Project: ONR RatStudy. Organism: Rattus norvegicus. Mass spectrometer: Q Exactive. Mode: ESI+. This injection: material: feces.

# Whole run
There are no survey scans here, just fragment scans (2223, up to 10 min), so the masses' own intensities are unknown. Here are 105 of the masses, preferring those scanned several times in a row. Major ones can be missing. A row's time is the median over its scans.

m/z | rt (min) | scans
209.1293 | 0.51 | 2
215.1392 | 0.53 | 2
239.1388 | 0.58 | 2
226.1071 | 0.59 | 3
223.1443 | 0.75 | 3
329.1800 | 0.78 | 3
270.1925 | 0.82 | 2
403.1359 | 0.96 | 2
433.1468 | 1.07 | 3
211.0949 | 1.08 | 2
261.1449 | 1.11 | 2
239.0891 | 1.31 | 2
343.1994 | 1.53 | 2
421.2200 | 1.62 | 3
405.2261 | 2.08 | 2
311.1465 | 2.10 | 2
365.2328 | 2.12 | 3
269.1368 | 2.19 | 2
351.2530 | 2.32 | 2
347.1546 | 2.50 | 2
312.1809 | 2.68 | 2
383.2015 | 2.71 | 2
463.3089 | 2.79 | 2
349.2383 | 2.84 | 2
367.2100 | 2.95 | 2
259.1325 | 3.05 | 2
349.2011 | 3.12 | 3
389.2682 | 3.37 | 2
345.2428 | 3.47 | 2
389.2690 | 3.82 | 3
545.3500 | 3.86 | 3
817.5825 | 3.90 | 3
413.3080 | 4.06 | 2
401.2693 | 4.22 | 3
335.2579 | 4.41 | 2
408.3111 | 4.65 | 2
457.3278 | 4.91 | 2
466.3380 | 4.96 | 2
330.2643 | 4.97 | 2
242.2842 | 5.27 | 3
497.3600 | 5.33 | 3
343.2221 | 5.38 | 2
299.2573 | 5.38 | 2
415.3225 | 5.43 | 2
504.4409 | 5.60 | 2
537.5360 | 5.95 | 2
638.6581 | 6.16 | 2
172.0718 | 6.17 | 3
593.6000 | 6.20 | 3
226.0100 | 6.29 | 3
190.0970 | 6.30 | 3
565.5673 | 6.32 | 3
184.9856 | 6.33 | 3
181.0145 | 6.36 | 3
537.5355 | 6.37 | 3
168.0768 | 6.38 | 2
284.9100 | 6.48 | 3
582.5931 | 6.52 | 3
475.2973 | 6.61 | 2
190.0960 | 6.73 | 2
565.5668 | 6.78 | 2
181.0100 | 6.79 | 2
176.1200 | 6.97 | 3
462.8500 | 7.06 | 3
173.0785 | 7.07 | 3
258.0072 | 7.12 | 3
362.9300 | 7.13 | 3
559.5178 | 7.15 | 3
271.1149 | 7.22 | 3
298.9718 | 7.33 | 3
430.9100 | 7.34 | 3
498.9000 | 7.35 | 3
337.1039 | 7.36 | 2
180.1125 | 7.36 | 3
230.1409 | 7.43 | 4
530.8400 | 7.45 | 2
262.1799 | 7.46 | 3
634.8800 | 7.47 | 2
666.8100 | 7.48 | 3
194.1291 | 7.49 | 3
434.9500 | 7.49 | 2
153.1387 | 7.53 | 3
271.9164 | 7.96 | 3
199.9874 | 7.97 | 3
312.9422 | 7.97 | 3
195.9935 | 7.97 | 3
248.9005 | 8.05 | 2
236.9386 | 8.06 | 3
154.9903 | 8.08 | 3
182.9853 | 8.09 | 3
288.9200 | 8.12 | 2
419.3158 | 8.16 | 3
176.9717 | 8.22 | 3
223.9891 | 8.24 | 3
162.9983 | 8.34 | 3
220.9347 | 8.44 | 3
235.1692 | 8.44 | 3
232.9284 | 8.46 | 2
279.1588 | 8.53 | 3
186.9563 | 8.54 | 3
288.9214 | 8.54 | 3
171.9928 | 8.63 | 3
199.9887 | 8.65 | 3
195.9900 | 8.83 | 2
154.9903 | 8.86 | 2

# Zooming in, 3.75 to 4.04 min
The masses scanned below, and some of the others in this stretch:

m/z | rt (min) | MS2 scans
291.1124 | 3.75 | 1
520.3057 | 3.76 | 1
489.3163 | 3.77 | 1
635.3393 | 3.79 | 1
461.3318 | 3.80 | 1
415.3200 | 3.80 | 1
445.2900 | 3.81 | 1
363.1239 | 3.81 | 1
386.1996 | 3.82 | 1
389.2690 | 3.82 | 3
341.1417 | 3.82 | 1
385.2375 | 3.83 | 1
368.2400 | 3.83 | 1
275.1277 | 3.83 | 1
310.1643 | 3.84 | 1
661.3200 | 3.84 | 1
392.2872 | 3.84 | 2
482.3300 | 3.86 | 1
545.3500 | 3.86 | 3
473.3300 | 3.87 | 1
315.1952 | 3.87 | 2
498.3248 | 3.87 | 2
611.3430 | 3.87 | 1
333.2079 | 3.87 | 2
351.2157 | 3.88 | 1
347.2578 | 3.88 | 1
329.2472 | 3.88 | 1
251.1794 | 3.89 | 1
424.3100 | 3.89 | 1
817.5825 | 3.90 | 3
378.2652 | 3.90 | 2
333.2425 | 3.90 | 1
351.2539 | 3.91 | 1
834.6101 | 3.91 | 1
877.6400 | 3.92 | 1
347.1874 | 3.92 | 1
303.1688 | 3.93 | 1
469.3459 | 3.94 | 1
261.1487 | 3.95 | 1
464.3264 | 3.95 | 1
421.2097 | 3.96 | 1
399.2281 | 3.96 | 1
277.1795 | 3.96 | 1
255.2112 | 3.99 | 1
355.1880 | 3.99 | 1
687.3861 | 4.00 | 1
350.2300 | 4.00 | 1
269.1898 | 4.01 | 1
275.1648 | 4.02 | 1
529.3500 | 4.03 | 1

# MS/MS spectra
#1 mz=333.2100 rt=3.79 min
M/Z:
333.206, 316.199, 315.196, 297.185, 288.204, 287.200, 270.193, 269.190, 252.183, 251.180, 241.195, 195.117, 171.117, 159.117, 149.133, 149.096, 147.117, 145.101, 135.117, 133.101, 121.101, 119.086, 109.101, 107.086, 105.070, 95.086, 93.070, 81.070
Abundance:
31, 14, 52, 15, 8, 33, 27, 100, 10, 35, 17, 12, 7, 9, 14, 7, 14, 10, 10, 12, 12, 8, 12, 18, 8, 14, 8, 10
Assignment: By mass alone: 171.117 C13H15+, 159.117 C12H15+, 149.133 C11H17+, 147.117 C11H15+, 145.101 C11H13+, 135.117 C10H15+, 133.101 C10H13+, 121.101 C9H13+, 119.086 C9H11+, 109.101 C8H13+, 107.086 C8H11+, 105.070 C8H9+, 95.086 C7H11+, 93.070 C7H9+, 81.070 C6H9+.

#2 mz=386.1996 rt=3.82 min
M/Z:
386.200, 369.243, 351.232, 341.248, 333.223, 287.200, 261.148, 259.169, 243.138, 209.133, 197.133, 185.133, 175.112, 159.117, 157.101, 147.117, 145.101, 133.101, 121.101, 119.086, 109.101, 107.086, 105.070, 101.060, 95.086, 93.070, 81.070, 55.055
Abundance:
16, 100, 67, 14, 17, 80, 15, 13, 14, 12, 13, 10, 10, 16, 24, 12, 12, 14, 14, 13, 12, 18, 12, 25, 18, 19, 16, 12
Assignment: By mass alone: 159.117 C12H15+, 157.101 C12H13+, 147.117 C11H15+, 145.101 C11H13+, 133.101 C10H13+, 121.101 C9H13+, 119.086 C9H11+, 109.101 C8H13+, 107.086 C8H11+, 105.070 C8H9+, 95.086 C7H11+, 93.070 C7H9+, 81.070 C6H9+, 55.055 C4H7+.

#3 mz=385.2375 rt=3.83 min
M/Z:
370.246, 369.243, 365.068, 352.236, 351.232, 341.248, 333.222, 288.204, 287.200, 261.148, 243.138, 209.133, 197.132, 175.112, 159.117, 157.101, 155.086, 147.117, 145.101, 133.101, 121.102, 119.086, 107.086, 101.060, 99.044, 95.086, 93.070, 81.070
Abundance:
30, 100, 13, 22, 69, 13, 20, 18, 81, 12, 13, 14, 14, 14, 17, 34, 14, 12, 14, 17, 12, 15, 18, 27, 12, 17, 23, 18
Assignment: Tentative composition C24H33O4+.
Peaks: 81.070 C6H9+; 93.070 C7H9+; 95.086 C7H11+; 99.044 C5H7O2+; 101.060 C5H9O2+; 107.086 C8H11+; 119.086 C9H11+; 121.102 C9H13+; 133.101 C10H13+; 145.101 C11H13+; 147.117 C11H15+; 155.086 C12H11+; 157.101 C12H13+; 159.117 C12H15+; 175.112 C12H15O+; 197.132 C15H17+; 209.133 C16H17+; 243.138 C16H19O2+; 261.148 C16H21O3+; 287.200 C19H27O2+; 341.248 C23H33O2+

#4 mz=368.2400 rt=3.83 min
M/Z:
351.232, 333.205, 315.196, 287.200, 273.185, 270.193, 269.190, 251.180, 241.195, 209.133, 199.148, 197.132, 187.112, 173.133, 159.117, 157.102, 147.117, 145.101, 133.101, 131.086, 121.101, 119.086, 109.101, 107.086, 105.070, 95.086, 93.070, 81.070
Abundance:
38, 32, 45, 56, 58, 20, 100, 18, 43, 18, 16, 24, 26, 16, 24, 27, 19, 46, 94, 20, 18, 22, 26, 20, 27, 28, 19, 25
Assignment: Ion C20H34NO5+, likely [M+NH4]+ of C20H30O5; structure open.
Peaks: 81.070 C6H9+; 93.070 C7H9+; 95.086 C7H11+; 105.070 C8H9+; 107.086 C8H11+; 109.101 C8H13+; 119.086 C9H11+; 121.101 C9H13+; 131.086 C10H11+; 133.101 C10H13+; 145.101 C11H13+; 147.117 C11H15+; 157.102 C12H13+; 159.117 C12H15+; 173.133 C13H17+; 187.112 C13H15O+; 197.132 C15H17+; 199.148 C15H19+; 241.195 C18H25+; 251.180 C19H23+; 269.190 C19H25O+; 273.185 C18H25O2+; 287.200 C19H27O2+; 315.196 C20H27O3+; 333.205 C20H29O4+

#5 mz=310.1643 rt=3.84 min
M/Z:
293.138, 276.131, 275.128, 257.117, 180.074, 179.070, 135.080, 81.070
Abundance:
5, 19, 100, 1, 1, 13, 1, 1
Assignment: Tentative composition C16H24NO5+.
Peaks: 179.070 C10H11O3+; 275.128 C16H19O4+; 293.138 C16H21O5+

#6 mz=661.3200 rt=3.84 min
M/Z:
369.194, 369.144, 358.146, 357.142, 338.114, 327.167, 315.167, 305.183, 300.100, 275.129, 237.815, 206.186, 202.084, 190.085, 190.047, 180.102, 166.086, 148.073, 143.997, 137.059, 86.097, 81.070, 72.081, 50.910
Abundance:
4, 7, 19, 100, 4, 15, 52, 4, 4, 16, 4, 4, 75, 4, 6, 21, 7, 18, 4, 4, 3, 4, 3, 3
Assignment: Tentative composition C34H46N4NaO8+.
Peaks: 137.059 C8H9O2+; 148.073 C7H11NNaO+; 166.086 C9H12NO2+; 180.102 C10H14NO2+; 202.084 C10H13NNaO2+

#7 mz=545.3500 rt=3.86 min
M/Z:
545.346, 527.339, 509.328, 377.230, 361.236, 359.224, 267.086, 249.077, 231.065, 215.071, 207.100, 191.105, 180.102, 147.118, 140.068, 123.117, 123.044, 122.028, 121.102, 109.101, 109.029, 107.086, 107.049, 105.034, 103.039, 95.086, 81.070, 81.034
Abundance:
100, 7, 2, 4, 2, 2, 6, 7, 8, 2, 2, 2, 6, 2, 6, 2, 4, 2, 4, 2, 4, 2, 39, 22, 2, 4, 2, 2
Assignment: Tentative composition C32H49O7+. A better scan would help confirm this.
Peaks: 81.034 C5H5O+; 81.070 C6H9+; 95.086 C7H11+; 103.039 C4H7O3+; 105.034 C7H5O+; 107.049 C7H7O+; 107.086 C8H11+; 109.029 C6H5O2+; 109.101 C8H13+; 121.102 C9H13+; 123.044 C7H7O2+; 123.117 C9H15+; 147.118 C11H15+; 215.071 C13H11O3+; 231.065 C13H11O4+; 249.077 C13H13O5+; 267.086 C13H15O6+; 359.224 C22H31O4+; 361.236 C22H33O4+; 509.328 C32H45O5+; 527.339 C32H47O6+; 545.346 C32H49O7+ precursor

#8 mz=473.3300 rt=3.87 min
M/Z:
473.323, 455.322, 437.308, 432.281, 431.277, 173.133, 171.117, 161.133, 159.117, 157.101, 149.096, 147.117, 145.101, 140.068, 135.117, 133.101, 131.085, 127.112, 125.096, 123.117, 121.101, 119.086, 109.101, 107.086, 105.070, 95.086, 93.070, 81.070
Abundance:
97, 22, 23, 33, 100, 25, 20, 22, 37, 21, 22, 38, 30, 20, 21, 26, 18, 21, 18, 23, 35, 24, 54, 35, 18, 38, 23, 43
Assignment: Neutral losses: H2O to 455.322, 2 H2O to 437.308. By mass alone: 173.133 C13H17+, 171.117 C13H15+, 161.133 C12H17+, 159.117 C12H15+, 157.101 C12H13+, 147.117 C11H15+, 145.101 C11H13+, 135.117 C10H15+, 133.101 C10H13+, 131.085 C10H11+, 123.117 C9H15+, 121.101 C9H13+, 119.086 C9H11+, 109.101 C8H13+, 107.086 C8H11+, 105.070 C8H9+, 95.086 C7H11+, 93.070 C7H9+, 81.070 C6H9+.

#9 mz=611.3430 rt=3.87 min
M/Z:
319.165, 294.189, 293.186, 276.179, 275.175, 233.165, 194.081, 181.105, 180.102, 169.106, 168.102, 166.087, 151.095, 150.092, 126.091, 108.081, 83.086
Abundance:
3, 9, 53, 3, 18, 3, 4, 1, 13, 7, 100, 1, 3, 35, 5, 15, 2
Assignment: Tentative composition C33H47N4O7+. Likely class: Tetrapyrroles and derivatives.
Peaks: 108.081 C7H10N+; 126.091 C7H12NO+; 150.092 C9H12NO+; 168.102 C9H14NO2+; 180.102 C10H14NO2+; 275.175 C16H23N2O2+; 293.186 C16H25N2O3+

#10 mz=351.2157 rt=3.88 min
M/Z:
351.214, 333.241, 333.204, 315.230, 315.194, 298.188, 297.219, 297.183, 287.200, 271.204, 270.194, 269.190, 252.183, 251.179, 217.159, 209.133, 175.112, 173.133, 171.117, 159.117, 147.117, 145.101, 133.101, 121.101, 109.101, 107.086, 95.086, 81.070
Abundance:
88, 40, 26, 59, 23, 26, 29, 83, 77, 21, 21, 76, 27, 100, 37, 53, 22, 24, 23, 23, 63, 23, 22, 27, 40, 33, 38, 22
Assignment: Appears at about the same time as scan 4, and together they fit one molecule, C20H30O5, as [M+NH4]+ there and [M+H]+ here. Going by this scan only: Neutral losses: 2 H2O to 315.194, 3 H2O to 297.183, CH2O2 + H2O to 287.200. By mass alone: 173.133 C13H17+, 171.117 C13H15+, 159.117 C12H15+, 147.117 C11H15+, 145.101 C11H13+, 133.101 C10H13+, 121.101 C9H13+, 109.101 C8H13+, 107.086 C8H11+, 95.086 C7H11+, 81.070 C6H9+.

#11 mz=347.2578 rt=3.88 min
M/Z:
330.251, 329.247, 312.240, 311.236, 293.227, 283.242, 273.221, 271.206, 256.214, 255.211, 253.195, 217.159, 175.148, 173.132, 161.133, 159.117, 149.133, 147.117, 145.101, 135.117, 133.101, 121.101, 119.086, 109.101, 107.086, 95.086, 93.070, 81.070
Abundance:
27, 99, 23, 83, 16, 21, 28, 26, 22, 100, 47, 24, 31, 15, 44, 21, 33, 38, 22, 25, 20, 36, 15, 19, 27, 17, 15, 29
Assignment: Composition C22H35O3+; not identified further.
Ranked candidates: CC1C(=O)OC2CC3C4CCC5CC(O)CCC5(C)C4CCC3(C)C21 as [M+H]+ (13%); Dinordeoxycholic acid, CC(C(=O)O)C1CCC2C3CCC4CC(O)CCC4(C)C3CC(O)C12C as [M+H-H2O]+ (6%); Bis-nor-chenodeoxycholic-acid, CC(C(=O)O)C1CCC2C3C(O)CC4CC(O)CCC4(C)C3CCC12C as [M+H-H2O]+ (4%); other (77%)
Peaks: 81.070 C6H9+; 93.070 C7H9+; 95.086 C7H11+; 107.086 C8H11+; 109.101 C8H13+; 119.086 C9H11+; 121.101 C9H13+; 133.101 C10H13+; 135.117 C10H15+; 145.101 C11H13+; 147.117 C11H15+; 149.133 C11H17+; 159.117 C12H15+; 161.133 C12H17+; 173.132 C13H17+; 175.148 C13H19+; 217.159 C15H21O+; 253.195 C19H25+; 255.211 C19H27+; 271.206 C19H27O+; 273.221 C19H29O+; 283.242 C21H31+; 293.227 C22H29+; 311.236 C22H31O+; 329.247 C22H33O2+

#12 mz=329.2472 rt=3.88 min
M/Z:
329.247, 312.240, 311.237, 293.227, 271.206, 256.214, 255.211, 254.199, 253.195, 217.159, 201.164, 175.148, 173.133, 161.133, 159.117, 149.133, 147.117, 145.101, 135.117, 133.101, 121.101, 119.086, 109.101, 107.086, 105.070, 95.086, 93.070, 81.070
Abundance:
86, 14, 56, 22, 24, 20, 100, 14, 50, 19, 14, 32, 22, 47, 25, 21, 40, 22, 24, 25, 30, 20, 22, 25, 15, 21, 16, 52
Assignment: Composition C22H33O2+; not identified further. May be an in-source fragment.
Peaks: 81.070 C6H9+; 93.070 C7H9+; 95.086 C7H11+; 105.070 C8H9+; 107.086 C8H11+; 109.101 C8H13+; 119.086 C9H11+; 121.101 C9H13+; 133.101 C10H13+; 135.117 C10H15+; 145.101 C11H13+; 147.117 C11H15+; 149.133 C11H17+; 159.117 C12H15+; 161.133 C12H17+; 173.133 C13H17+; 175.148 C13H19+; 201.164 C15H21+; 217.159 C15H21O+; 253.195 C19H25+; 255.211 C19H27+; 271.206 C19H27O+; 293.227 C22H29+; 311.237 C22H31O+; 329.247 C22H33O2+ precursor

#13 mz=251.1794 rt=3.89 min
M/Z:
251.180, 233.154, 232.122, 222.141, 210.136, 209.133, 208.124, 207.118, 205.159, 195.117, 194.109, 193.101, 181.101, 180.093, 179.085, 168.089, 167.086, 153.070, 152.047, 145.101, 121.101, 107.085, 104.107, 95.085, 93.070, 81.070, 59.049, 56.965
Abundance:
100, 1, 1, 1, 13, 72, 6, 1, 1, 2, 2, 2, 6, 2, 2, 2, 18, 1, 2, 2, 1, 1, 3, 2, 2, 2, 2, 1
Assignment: Composition C19H23+; not identified further.
Peaks: 167.086 C13H11+; 181.101 C14H13+; 209.133 C16H17+; 251.180 C19H23+ precursor

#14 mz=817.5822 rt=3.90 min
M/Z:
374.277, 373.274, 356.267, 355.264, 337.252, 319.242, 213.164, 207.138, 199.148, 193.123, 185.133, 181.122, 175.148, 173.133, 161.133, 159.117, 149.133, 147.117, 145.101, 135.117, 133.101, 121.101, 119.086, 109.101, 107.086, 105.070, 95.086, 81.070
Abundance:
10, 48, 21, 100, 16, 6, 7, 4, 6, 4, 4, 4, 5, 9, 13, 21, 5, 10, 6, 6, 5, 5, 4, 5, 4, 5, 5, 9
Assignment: Composition C48H81O10+; not identified further.
Peaks: 81.070 C6H9+; 95.086 C7H11+; 105.070 C8H9+; 107.086 C8H11+; 109.101 C8H13+; 121.101 C9H13+; 133.101 C10H13+; 135.117 C10H15+; 145.101 C11H13+; 147.117 C11H15+; 149.133 C11H17+; 159.117 C12H15+; 161.133 C12H17+; 173.133 C13H17+; 175.148 C13H19+; 185.133 C14H17+; 193.123 C12H17O2+; 199.148 C15H19+; 207.138 C13H19O2+; 213.164 C16H21+; 319.242 C24H31+; 337.252 C24H33O+; 355.264 C24H35O2+; 373.274 C24H37O3+

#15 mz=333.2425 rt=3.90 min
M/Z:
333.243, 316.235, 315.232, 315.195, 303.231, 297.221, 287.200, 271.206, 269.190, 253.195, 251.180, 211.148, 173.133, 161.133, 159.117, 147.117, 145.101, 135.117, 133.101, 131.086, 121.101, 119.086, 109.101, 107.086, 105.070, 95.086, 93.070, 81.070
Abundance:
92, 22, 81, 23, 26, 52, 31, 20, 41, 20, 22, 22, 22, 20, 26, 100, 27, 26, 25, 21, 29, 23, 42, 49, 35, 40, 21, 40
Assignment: Composition C21H33O3+; not identified further.
Peaks: 81.070 C6H9+; 93.070 C7H9+; 95.086 C7H11+; 105.070 C8H9+; 107.086 C8H11+; 109.101 C8H13+; 119.086 C9H11+; 121.101 C9H13+; 131.086 C10H11+; 133.101 C10H13+; 135.117 C10H15+; 145.101 C11H13+; 147.117 C11H15+; 159.117 C12H15+; 161.133 C12H17+; 173.133 C13H17+; 251.180 C19H23+; 253.195 C19H25+; 269.190 C19H25O+; 271.206 C19H27O+; 287.200 C19H27O2+; 297.221 C21H29O+; 303.231 C20H31O2+; 315.232 C21H31O2+; 333.243 C21H33O3+ precursor

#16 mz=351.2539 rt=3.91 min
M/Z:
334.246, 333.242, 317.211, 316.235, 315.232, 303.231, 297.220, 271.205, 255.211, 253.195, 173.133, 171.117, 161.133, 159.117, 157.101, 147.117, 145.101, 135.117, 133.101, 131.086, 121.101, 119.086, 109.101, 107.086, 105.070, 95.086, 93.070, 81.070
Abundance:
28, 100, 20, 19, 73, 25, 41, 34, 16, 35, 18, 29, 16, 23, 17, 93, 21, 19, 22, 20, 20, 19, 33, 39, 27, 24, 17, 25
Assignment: Ion C21H35O4+, likely [M+H]+ of C21H34O4; structure open. Likely class: Steroids and steroid derivatives.
Ranked candidates for C21H34O4 [M+H]+: 3alpha,20alpha,21-Trihydroxy-5beta-pregnane-11-one, CC12CC(=O)C3C(CCC4CC(O)CCC43C)C1CCC2C(O)CO (30%); Pregnanetriolone, CC(O)C1(O)CCC2C3CCC4CC(O)CCC4(C)C3C(=O)CC21C (7%); other (63%)
Peaks: 81.070 C6H9+; 93.070 C7H9+; 95.086 C7H11+; 105.070 C8H9+; 107.086 C8H11+; 109.101 C8H13+; 119.086 C9H11+; 121.101 C9H13+; 131.086 C10H11+; 133.101 C10H13+; 135.117 C10H15+; 145.101 C11H13+; 147.117 C11H15+; 157.101 C12H13+; 159.117 C12H15+; 161.133 C12H17+; 171.117 C13H15+; 173.133 C13H17+; 253.195 C19H25+; 255.211 C19H27+; 271.205 C19H27O+; 297.220 C21H29O+; 303.231 C20H31O2+; 315.232 C21H31O2+; 317.211 C20H29O3+; 333.242 C21H33O3+

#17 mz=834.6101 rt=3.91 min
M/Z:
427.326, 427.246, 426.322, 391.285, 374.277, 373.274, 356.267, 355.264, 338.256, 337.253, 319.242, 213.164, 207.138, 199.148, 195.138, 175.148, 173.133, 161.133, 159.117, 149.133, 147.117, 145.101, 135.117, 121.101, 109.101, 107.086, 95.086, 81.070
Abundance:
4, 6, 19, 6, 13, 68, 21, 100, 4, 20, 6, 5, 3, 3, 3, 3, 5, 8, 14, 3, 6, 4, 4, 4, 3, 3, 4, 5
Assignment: Tentative composition C48H84NO10+.
Peaks: 81.070 C6H9+; 145.101 C11H13+; 147.117 C11H15+; 159.117 C12H15+; 161.133 C12H17+; 173.133 C13H17+; 213.164 C16H21+; 319.242 C24H31+; 337.253 C24H33O+; 355.264 C24H35O2+; 373.274 C24H37O3+; 391.285 C24H39O4+; 426.322 C24H44NO5+; 427.246 C26H35O5+

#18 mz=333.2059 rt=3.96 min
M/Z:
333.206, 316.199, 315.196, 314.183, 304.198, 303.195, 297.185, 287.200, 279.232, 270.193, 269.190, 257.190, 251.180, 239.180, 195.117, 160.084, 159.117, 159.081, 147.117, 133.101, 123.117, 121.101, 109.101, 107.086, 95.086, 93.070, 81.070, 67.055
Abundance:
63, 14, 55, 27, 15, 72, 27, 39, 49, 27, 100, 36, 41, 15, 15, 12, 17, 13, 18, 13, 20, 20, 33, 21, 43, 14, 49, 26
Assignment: Composition C20H29O4+; not identified further.
Peaks: 67.055 C5H7+; 81.070 C6H9+; 93.070 C7H9+; 95.086 C7H11+; 107.086 C8H11+; 109.101 C8H13+; 121.101 C9H13+; 123.117 C9H15+; 133.101 C10H13+; 147.117 C11H15+; 159.081 C11H11O+; 159.117 C12H15+; 239.180 C18H23+; 251.180 C19H23+; 257.190 C18H25O+; 269.190 C19H25O+; 287.200 C19H27O2+; 297.185 C20H25O2+; 303.195 C19H27O3+; 315.196 C20H27O3+; 333.206 C20H29O4+ precursor

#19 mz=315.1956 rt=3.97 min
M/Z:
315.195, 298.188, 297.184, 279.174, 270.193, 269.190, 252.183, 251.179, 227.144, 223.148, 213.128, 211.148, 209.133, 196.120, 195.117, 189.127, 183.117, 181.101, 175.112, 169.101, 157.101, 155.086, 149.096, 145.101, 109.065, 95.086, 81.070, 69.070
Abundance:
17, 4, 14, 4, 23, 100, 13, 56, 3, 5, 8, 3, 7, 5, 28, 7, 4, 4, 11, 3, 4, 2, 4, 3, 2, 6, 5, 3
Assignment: Composition C20H27O3+; not identified further. Likely class: Prenol lipids.
Peaks: 81.070 C6H9+; 95.086 C7H11+; 157.101 C12H13+; 175.112 C12H15O+; 189.127 C13H17O+; 195.117 C15H15+; 209.133 C16H17+; 213.128 C15H17O+; 223.148 C17H19+; 251.179 C19H23+; 269.190 C19H25O+; 279.174 C20H23O+; 297.184 C20H25O2+; 315.195 C20H27O3+ precursor

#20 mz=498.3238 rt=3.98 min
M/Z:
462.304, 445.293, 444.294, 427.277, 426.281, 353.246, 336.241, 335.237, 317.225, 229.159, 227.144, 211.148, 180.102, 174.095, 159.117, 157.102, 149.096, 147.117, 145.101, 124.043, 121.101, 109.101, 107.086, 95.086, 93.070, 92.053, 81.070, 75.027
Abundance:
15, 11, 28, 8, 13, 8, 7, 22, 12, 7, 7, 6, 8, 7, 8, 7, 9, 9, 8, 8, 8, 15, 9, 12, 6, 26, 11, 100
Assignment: Ion C27H48NO5S+, likely [M+H]+ of C27H47NO5S; structure open.
Ranked candidates for C27H47NO5S [M+H]+: CSCCNC(=O)CCC(C)C1CCC2C3C(O)C(O)C4CC(O)CCC4(C)C3CC(O)C12C (in silico) (14%); CSCCNC(=O)CCC(C)C1CCC2C3C(O)CC4(O)CC(O)CCC4(C)C3CC(O)C12C (in silico) (3%); other (83%)
Peaks: 75.027 C3H7S+; 81.070 C6H9+; 92.053 C3H10NS+; 93.070 C7H9+; 95.086 C7H11+; 107.086 C8H11+; 109.101 C8H13+; 121.101 C9H13+; 124.043 C3H10NO2S+; 145.101 C11H13+; 147.117 C11H15+; 149.096 C10H13O+; 157.102 C12H13+; 159.117 C12H15+; 174.095 C8H16NOS+; 180.102 C10H14NO2+; 211.148 C16H19+; 227.144 C16H19O+; 229.159 C16H21O+; 317.225 C24H29+; 335.237 C24H31O+; 353.246 C24H33O2+; 426.281 C27H40NOS+; 444.294 C27H42NO2S+; 462.304 C27H44NO3S+

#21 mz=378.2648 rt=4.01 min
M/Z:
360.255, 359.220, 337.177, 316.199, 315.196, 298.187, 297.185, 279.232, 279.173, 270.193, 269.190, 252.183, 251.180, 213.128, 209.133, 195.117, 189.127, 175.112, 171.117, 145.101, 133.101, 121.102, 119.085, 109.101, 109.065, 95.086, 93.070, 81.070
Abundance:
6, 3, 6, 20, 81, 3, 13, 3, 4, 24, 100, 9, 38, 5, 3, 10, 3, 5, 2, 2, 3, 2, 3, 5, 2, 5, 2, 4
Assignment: Ion C22H36NO4+, likely [M+NH4]+ of C22H32O4; structure open.
Peaks: 81.070 C6H9+; 95.086 C7H11+; 109.101 C8H13+; 175.112 C12H15O+; 195.117 C15H15+; 251.180 C19H23+; 269.190 C19H25O+; 279.173 C20H23O+; 297.185 C20H25O2+; 315.196 C20H27O3+; 360.255 C22H34NO3+

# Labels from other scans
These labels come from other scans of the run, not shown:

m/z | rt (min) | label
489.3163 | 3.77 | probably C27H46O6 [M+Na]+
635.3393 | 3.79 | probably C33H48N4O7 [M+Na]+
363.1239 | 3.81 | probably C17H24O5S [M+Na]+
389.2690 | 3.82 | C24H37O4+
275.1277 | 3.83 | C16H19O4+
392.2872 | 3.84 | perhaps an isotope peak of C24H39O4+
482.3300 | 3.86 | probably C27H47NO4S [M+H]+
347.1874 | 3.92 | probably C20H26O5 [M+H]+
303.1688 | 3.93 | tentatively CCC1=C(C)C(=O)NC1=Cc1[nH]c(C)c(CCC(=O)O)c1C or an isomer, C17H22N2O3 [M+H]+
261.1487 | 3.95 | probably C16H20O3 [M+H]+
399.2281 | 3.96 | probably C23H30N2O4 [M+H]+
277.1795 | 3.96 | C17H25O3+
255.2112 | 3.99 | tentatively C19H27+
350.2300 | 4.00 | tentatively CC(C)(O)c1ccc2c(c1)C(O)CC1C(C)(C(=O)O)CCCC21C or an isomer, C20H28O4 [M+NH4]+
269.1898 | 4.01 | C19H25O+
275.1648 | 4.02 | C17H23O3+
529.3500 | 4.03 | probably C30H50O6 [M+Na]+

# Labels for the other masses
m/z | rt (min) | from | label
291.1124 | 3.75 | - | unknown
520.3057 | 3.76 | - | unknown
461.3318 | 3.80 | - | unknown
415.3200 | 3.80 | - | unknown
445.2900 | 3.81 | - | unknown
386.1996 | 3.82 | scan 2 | unknown
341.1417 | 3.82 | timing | probably [M+H]+ of the molecule that gives 363.1239 (C17H24O5S)
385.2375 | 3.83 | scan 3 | tentatively C24H33O4+
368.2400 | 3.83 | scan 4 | probably C20H30O5 [M+NH4]+
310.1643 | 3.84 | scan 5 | tentatively C16H24NO5+
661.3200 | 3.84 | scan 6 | tentatively C34H46N4NaO8+
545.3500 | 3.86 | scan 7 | tentatively C32H49O7+
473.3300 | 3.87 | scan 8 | unknown
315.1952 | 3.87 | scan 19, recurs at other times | C20H27O3+ (perhaps background, or a peak's tail)
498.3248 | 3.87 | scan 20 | probably C27H47NO5S [M+H]+
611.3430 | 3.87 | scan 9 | tentatively C33H47N4O7+
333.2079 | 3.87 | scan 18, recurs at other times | C20H29O4+ (perhaps background, or a peak's tail)
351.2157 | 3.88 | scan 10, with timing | probably [M+H]+ of the molecule that gives 368.2400 (C20H30O5)
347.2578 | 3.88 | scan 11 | C22H35O3+
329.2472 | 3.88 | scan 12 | C22H33O2+
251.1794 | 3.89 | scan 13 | C19H23+
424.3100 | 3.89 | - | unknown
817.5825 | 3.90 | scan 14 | C48H81O10+
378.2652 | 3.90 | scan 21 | probably C22H32O4 [M+NH4]+
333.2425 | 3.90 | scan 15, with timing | probably [M+H-H2O]+ of the molecule that gives 351.2539 (C21H34O4)
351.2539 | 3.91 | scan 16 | probably C21H34O4 [M+H]+
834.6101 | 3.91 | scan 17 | tentatively C48H84NO10+
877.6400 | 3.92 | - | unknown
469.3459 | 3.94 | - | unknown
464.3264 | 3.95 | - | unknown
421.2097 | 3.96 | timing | probably [M+Na]+ of the molecule that gives 399.2281 (C23H30N2O4)
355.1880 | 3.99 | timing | probably [M+Na]+ of the molecule that gives 350.2300 (C20H28O4)
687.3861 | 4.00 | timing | probably [2M+Na]+ of the molecule that gives 350.2300 (C20H28O4)

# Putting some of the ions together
- At 3.81 min, 2 masses probably come from one molecule, C17H24O5S: 363.1239 [M+Na]+ and 341.1417 [M+H]+.
- At 3.83 min, 2 masses probably come from one molecule, C20H30O5: 368.2400 [M+NH4]+ and 351.2157 [M+H]+.
- At 3.91 min, 2 masses probably come from one molecule, C21H34O4: 351.2539 [M+H]+ and 333.2425 [M+H-H2O]+.
- At 3.96 min, 2 masses probably come from one molecule, C23H30N2O4: 399.2281 [M+H]+ and 421.2097 [M+Na]+.
- At 4.00 min, 3 masses probably come from one molecule, tentatively CC(C)(O)c1ccc2c(c1)C(O)CC1C(C)(C(=O)O)CCCC21C or an isomer (C20H28O4): 350.2300 [M+NH4]+, 355.1880 [M+Na]+ and 687.3861 [2M+Na]+.